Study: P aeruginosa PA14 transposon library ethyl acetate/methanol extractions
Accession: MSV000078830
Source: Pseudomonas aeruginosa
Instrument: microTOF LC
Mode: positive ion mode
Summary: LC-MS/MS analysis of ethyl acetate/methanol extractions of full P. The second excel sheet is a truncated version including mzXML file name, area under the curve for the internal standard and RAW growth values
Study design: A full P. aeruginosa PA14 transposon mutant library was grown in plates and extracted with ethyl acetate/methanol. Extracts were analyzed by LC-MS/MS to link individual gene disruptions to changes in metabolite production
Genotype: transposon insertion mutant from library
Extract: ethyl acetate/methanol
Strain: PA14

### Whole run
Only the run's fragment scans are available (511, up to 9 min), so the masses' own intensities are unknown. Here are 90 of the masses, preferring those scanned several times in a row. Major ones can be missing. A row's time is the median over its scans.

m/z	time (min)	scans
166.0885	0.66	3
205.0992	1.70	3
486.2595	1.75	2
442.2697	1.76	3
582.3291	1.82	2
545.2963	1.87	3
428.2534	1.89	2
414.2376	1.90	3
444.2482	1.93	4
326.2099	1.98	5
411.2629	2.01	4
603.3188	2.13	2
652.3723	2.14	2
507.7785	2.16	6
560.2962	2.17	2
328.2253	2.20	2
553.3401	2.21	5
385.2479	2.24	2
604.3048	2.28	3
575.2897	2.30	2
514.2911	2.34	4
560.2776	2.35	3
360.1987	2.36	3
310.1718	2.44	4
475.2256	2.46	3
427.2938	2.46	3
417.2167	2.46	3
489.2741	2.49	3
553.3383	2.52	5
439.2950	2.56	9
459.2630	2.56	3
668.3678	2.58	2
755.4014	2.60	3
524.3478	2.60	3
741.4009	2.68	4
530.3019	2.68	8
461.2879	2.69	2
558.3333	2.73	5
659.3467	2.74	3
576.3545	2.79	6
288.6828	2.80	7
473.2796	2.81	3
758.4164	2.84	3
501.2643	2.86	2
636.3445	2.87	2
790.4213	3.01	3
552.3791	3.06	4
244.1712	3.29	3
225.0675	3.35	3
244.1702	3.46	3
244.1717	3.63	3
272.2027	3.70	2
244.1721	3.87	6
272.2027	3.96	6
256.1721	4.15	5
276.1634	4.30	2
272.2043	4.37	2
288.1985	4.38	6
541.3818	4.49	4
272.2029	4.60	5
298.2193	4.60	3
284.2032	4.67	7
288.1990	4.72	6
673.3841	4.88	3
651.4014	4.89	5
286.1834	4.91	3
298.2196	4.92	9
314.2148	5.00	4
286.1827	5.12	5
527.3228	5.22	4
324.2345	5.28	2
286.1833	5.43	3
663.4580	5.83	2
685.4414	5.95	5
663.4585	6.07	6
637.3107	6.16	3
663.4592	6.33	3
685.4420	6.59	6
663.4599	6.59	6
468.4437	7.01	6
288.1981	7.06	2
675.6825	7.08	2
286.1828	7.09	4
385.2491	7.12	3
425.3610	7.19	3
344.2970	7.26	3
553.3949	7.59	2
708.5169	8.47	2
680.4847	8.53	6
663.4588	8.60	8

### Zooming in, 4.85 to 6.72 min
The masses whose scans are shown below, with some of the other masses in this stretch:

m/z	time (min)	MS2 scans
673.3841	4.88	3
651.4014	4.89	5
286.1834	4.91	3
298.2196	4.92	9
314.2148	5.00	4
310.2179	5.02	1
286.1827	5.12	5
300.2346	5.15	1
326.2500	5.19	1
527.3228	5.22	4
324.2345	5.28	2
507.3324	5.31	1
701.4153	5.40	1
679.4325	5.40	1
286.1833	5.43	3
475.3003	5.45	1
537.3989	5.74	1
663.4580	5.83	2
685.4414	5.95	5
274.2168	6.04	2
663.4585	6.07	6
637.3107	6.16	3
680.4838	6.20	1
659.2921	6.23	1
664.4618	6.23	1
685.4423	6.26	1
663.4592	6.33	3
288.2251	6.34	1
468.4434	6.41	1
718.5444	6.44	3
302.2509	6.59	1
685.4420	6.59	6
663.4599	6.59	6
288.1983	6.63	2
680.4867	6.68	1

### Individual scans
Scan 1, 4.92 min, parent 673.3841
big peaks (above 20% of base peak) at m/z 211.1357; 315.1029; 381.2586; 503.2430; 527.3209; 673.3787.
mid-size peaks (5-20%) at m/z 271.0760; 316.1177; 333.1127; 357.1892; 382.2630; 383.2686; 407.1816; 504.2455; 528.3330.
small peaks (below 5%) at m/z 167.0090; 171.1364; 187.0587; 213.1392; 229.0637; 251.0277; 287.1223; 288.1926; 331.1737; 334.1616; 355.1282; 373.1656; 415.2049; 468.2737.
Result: [M+Na]+ of C32H58O13; a weak lead is Rha-Rha-C10-C10, CCCCCCCC(CC(=O)O)OC(=O)CC(CCCCCCC)OC1OC(C)C(O)C(O)C1OC1OC(C)C(O)C(O)C1O or something close to it. Confidence 0.64. Class: Fatty Acyls.
Peaks:
  171.1364 C10H19O2+
  381.2586 C20H38NaO5+
  673.3787 C32H58NaO13+ (precursor)

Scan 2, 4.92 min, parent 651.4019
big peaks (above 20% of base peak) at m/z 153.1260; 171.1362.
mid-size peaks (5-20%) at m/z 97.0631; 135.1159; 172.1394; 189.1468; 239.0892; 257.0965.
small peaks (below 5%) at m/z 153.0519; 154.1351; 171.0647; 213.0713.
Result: Comes out with scan 1, and together they fit one molecule, C32H58O13, as [M+Na]+ there and [M+H]+ here. That would make the ion C32H59O13+.
Peaks:
  97.0631 C6H9O+
  135.1159 C10H15+
  153.1260 C10H17O+
  171.0647 C8H11O4+
  171.1362 C10H19O2+
  189.1468 C10H21O3+
  213.0713 C17H9+
  239.0892 C12H15O5+
  257.0965 C19H13O+

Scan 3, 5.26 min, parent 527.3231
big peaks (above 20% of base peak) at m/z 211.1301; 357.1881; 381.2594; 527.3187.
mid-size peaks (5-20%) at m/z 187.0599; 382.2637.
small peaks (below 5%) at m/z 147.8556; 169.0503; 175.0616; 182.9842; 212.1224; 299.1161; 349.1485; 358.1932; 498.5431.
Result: [M+Na]+ of C26H48O9; probably Rha-C10-C10, CCCCCCCC(CC(=O)O)OC(=O)CC(CCCCCCC)OC1OC(C)C(O)C(O)C1O or a near isomer. Confidence 0.79. Class: Fatty Acyls.
Peaks:
  169.0503 C8H9O4+
  175.0616 C7H11O5+
  187.0599 C8H11O5+
  211.1301 C10H20NaO3+
  381.2594 C20H38NaO5+
  527.3187 C26H48NaO9+ (precursor)

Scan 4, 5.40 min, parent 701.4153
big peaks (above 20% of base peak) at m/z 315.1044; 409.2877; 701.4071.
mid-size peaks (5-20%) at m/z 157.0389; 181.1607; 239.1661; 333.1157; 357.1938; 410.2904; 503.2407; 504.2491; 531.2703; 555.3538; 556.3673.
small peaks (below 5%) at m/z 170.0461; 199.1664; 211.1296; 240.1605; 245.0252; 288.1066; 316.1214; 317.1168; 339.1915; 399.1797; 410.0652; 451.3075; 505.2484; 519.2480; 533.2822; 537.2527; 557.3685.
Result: [M+Na]+ of C34H62O13; a weak lead is CCCCCCCCCC(CC(=O)O)OC(=O)CC(CCCCCCC)OC1OC(C)C(O)C(O)C1OC1OC(C)C(O)C(O)C1O or something close to it. Confidence 0.52. Class: Fatty Acyls.
Peaks:
  181.1607 C12H21O+
  211.1296 C10H20NaO3+
  239.1661 C14H23O3+
  357.1938 C18H29O7+
  409.2877 C22H42NaO5+
  503.2407 C22H40NaO11+
  519.2480 C24H39O12+
  701.4071 C34H62NaO13+ (precursor)
Possible structures for C34H62O13 [M+Na]+ (probability):
  38% CCCCCCCCCC(CC(=O)O)OC(=O)CC(CCCCCCC)OC1OC(C)C(O)C(O)C1OC1OC(C)C(O)C(O)C1O
  62% something else

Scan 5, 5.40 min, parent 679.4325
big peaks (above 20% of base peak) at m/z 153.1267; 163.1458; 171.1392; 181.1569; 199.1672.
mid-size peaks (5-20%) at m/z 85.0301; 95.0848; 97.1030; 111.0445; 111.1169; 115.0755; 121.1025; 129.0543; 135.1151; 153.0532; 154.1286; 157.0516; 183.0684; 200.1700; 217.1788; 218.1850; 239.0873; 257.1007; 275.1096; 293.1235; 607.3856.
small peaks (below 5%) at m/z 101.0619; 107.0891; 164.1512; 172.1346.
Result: Comes out with scan 4, and the two masses fit one molecule, C34H62O13, as [M+Na]+ there and [M+H]+ here. Without that clue: [M+H]+ of C34H62O13; a weak lead is CCCCCCCCCC(CC(=O)OC(CCCCCCC)CC(=O)O)OC1OC(C)C(O)C(O)C1OC1OC(C)C(O)C(O)C1O or something close to it. Confidence 0.52. Class: Fatty Acyls.
Peaks:
  85.0301 C4H5O2+
  95.0848 C7H11+
  97.1030 C7H13+
  111.0445 C6H7O2+
  111.1169 C8H15+
  115.0755 C6H11O2+
  121.1025 C9H13+
  129.0543 C6H9O3+
  135.1151 C10H15+
  153.0532 C8H9O3+
  153.1267 C10H17O+
  171.1392 C10H19O2+
  181.1569 C12H21O+
  199.1672 C12H23O2+
  217.1788 C12H25O3+
  239.0873 C19H11+
  257.1007 C12H17O6+
  293.1235 C12H21O8+
  607.3856 C34H55O9+
Possible structures for C34H62O13 [M+H]+ (probability):
  17% CCCCCCCCCC(CC(=O)OC(CCCCCCC)CC(=O)O)OC1OC(C)C(O)C(O)C1OC1OC(C)C(O)C(O)C1O
  14% CCCCCCCCCC(CC(=O)O)OC(=O)CC(CCCCCCC)OC1OC(C)C(O)C(O)C1OC1OC(C)C(O)C(O)C1O
  69% something else

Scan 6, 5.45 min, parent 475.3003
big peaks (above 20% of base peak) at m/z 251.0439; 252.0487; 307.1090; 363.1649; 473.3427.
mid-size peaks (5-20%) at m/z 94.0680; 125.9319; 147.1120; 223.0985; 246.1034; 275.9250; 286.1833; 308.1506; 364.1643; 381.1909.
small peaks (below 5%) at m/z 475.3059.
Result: The ion is C28H44O4P+. This scan alone may not settle the call.

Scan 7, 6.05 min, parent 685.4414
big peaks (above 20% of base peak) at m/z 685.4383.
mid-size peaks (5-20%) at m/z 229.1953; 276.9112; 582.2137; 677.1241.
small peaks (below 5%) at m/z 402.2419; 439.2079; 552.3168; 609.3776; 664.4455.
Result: Best ion formula, uncertain: C42H63NaO4P+. This ion alone may not settle the call.

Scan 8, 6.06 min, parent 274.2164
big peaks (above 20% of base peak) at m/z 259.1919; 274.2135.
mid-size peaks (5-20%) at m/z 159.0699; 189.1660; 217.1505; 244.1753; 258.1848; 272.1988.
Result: The ion is C18H28NO+. Confidence 0.98.
Peaks:
  189.1660 C14H21+ (loss of C4H7NO)
  258.1848 C17H24NO+ (loss of CH4)
  274.2135 C18H28NO+ (precursor)

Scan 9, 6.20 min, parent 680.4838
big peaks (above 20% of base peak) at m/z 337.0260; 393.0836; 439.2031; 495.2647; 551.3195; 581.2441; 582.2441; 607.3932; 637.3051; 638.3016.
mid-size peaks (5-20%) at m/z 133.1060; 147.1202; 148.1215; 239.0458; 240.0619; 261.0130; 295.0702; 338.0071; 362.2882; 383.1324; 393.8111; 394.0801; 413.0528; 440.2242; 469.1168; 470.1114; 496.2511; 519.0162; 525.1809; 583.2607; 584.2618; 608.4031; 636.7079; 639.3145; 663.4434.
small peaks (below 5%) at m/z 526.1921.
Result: Best ion formula, uncertain: C42H67NO4P+. This ion alone may not settle the call. Much of the strong signal is not assigned to this ion.

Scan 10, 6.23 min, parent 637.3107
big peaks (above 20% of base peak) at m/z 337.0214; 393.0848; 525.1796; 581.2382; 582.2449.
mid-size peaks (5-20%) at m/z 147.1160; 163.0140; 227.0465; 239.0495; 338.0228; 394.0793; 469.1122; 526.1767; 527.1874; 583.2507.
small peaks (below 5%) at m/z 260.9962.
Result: Best ion formula, uncertain: C33H51O8P2+. Confidence 0.58.
Peaks:
  147.1160 C11H15+
  163.0140 C5H8O4P+
  393.0848 C15H23O8P2+
  469.1122 C21H27O8P2+
  525.1796 C25H35O8P2+
  581.2382 C29H43O8P2+ (loss of C4H8)
Possible structures for C33H50O8P2 [M+H]+ (probability):
  47% CC(C)(C)c1ccc(OP2(=O)OCC3(CO2)COP(=O)(Oc2ccc(C(C)(C)C)cc2C(C)(C)C)OC3)c(C(C)(C)C)c1
  53% something else

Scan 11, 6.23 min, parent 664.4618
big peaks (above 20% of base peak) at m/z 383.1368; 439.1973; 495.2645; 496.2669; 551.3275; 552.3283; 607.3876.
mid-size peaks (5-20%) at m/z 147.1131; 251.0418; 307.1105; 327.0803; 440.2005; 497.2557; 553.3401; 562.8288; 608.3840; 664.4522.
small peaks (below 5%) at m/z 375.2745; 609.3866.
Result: Best ion formula, uncertain: C42H64O4P+. What was isolated is the M+1 isotope of that ion. Confidence 0.72.

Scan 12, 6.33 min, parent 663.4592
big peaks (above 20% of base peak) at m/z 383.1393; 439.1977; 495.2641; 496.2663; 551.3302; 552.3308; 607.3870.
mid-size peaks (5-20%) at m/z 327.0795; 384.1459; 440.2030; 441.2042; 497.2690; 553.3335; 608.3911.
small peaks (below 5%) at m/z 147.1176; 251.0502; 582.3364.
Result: Likely Tris(2,4-di-tert-butylphenyl)phosphate, CC(C)(C)c1ccc(OP(=O)(Oc2ccc(C(C)(C)C)cc2C(C)(C)C)Oc2ccc(C(C)(C)C)cc2C(C)(C)C)c(C(C)(C)C)c1 (C42H63O4P, [M+H]+). Confidence 0.83. Class: Organic phosphoric acids and derivatives.
Peaks:
  147.1176 C11H15+
  383.1393 C22H24O4P+
  495.2641 C30H40O4P+
  551.3302 C34H48O4P+
  607.3870 C38H56O4P+ (loss of C4H8)
Possible structures for C42H63O4P [M+H]+ (probability):
  83% Tris(2,4-di-tert-butylphenyl)phosphate, CC(C)(C)c1ccc(OP(=O)(Oc2ccc(C(C)(C)C)cc2C(C)(C)C)Oc2ccc(C(C)(C)C)cc2C(C)(C)C)c(C(C)(C)C)c1
  17% something else

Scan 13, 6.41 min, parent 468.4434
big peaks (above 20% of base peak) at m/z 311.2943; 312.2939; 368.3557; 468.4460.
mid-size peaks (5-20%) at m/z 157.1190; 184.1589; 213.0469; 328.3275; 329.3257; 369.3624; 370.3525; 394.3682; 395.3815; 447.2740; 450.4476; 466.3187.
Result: [M+H]+ of C29H57NO3; probably CCCCCCCCCCCCCCCCCC(=O)OCCN1C(C)(C)CC(O)CC1(C)C or a near isomer. Confidence 0.70. Class: Fatty Acyls.
Peaks:
  311.2943 C20H39O2+
  368.3557 C23H46NO2+
  394.3682 C25H48NO2+ (loss of C4H10O)
  468.4460 C29H58NO3+ (precursor)

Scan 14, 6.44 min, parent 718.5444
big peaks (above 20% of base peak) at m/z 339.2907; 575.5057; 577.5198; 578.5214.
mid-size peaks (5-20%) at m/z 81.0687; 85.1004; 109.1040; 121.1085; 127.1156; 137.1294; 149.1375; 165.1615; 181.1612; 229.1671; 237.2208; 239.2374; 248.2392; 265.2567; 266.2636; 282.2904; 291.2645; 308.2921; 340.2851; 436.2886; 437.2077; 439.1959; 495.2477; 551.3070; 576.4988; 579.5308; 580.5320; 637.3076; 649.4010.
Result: C39H77NO8P+; most likely C39H76NO8P as [M+H]+. No structure assigned. Confidence 0.80.
Peaks:
  81.0687 C6H9+
  85.1004 C6H13+
  237.2208 C16H29O+
  239.2374 C16H31O+
  248.2392 C17H30N+
  308.2921 C20H38NO+
  339.2907 C21H39O3+
  340.2851 C20H38NO3+
  575.5057 C37H67O4+
  576.4988 C36H66NO4+
  577.5198 C37H69O4+
  580.5320 C36H70NO4+

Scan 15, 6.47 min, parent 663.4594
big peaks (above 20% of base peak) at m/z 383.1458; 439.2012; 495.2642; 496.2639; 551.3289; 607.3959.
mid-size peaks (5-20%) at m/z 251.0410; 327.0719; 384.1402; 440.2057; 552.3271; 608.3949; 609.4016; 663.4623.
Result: Likely Tris(2,4-di-tert-butylphenyl)phosphate, CC(C)(C)c1ccc(OP(=O)(Oc2ccc(C(C)(C)C)cc2C(C)(C)C)Oc2ccc(C(C)(C)C)cc2C(C)(C)C)c(C(C)(C)C)c1 (C42H63O4P, [M+H]+). Confidence 0.84. Class: Organic phosphoric acids and derivatives.
Peaks:
  439.2012 C26H32O4P+
  495.2642 C30H40O4P+
  551.3289 C34H48O4P+
  607.3959 C38H56O4P+ (loss of C4H8)
  609.4016 C38H58O4P+ (loss of C4H6)
Possible structures for C42H63O4P [M+H]+ (probability):
  84% Tris(2,4-di-tert-butylphenyl)phosphate, CC(C)(C)c1ccc(OP(=O)(Oc2ccc(C(C)(C)C)cc2C(C)(C)C)Oc2ccc(C(C)(C)C)cc2C(C)(C)C)c(C(C)(C)C)c1
  16% something else

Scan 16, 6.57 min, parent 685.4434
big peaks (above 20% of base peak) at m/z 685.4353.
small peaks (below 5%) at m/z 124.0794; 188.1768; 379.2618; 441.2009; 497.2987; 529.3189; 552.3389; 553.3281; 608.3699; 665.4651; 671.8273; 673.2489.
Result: Elutes with scan 15, and the two masses fit one molecule, C42H63O4P, as [M+H]+ there and [M+Na]+ here. The ion is then C42H63NaO4P+.

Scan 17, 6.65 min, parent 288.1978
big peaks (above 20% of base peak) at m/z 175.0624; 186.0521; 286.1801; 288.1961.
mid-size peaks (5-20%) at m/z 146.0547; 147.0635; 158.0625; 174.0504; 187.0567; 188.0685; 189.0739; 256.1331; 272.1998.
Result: Likely calcium adduct ion: CaC17H30N+. Confidence 0.56.

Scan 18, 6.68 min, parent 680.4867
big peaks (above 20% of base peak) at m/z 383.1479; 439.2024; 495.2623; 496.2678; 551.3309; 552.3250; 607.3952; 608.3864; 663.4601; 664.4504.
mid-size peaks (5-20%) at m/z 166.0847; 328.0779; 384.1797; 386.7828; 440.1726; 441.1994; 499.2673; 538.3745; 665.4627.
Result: The ion is C42H67NO4P+. Confidence 0.94. Class: Organic phosphoric acids and derivatives.
Peaks:
  439.2024 C26H32O4P+
  495.2623 C30H40O4P+
  551.3309 C34H48O4P+
  552.3250 C33H47NO4P+
  607.3952 C38H56O4P+ (loss of C4H11N)
  608.3864 C37H55NO4P+ (loss of C5H12)
  663.4601 C42H64O4P+ (loss of NH3)
  664.4504 C41H63NO4P+ (loss of CH4)

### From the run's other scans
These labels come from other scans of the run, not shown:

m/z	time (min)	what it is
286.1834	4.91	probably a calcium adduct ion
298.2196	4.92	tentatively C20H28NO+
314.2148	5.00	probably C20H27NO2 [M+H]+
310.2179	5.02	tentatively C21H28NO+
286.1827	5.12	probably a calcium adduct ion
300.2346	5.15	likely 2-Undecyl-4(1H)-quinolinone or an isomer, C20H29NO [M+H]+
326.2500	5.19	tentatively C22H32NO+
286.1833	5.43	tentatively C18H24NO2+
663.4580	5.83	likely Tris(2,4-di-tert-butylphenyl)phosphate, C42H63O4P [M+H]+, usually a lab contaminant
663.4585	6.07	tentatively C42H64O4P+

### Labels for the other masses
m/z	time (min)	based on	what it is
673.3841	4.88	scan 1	tentatively Rha-Rha-C10-C10 or an isomer, C32H58O13 [M+Na]+
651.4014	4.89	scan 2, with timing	probably [M+H]+ of the molecule that gives 673.3841 (tentatively Rha-Rha-C10-C10 or an isomer)
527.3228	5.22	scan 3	likely Rha-C10-C10 or an isomer, C26H48O9 [M+Na]+
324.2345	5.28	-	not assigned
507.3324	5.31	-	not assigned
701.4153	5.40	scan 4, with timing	tentatively CCCCCCCCCC(CC(=O)O)OC(=O)CC(CCCCCCC)OC1OC(C)C(O)C(O)C1OC1OC(C)C(O)C(O)C1O or an isomer, C34H62O13 [M+Na]+, though it may just be [M+Na]+ of the molecule that gives 679.4325 (C34H62O13)
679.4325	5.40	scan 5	tentatively CCCCCCCCCC(CC(=O)OC(CCCCCCC)CC(=O)O)OC1OC(C)C(O)C(O)C1OC1OC(C)C(O)C(O)C1O or an isomer, C34H62O13 [M+H]+
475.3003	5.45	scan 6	probably C28H44O4P+
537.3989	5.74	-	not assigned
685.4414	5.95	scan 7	tentatively C42H63NaO4P+
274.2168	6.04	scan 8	C18H28NO+
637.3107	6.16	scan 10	tentatively C33H51O8P2+
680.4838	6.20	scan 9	tentatively C42H67NO4P+ (the spectrum may be mixed)
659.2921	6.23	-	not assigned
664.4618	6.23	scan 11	perhaps an isotope peak of C42H64O4P+
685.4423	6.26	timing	probably [M+Na]+ of the molecule that gives 663.4592 (likely Tris(2,4-di-tert-butylphenyl)phosphate), usually a lab contaminant
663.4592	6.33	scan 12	likely Tris(2,4-di-tert-butylphenyl)phosphate, C42H63O4P [M+H]+, usually a lab contaminant
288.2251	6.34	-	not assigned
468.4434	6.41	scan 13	likely CCCCCCCCCCCCCCCCCC(=O)OCCN1C(C)(C)CC(O)CC1(C)C or an isomer, C29H57NO3 [M+H]+, usually a lab contaminant
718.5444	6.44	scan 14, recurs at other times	probably C39H76NO8P [M+H]+ (perhaps background, or a peak's tail)
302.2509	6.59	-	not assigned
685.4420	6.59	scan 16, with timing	probably [M+Na]+ of the molecule that gives 663.4599 (likely Tris(2,4-di-tert-butylphenyl)phosphate), usually a lab contaminant
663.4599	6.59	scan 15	likely Tris(2,4-di-tert-butylphenyl)phosphate, C42H63O4P [M+H]+, usually a lab contaminant
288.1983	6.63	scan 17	probably a calcium adduct ion
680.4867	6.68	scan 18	C42H67NO4P+

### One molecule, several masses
- At 4.88 min, 2 masses probably come from one molecule, tentatively Rha-Rha-C10-C10 or an isomer (C32H58O13): 673.3841 [M+Na]+ and 651.4014 [M+H]+.
- At 6.33 min, 2 masses probably come from one molecule, likely Tris(2,4-di-tert-butylphenyl)phosphate (C42H63O4P), usually a lab contaminant: 663.4592 [M+H]+ and 685.4423 [M+Na]+.
- At 6.59 min, 2 masses probably come from one molecule, likely Tris(2,4-di-tert-butylphenyl)phosphate (C42H63O4P), usually a lab contaminant: 663.4599 [M+H]+ and 685.4420 [M+Na]+.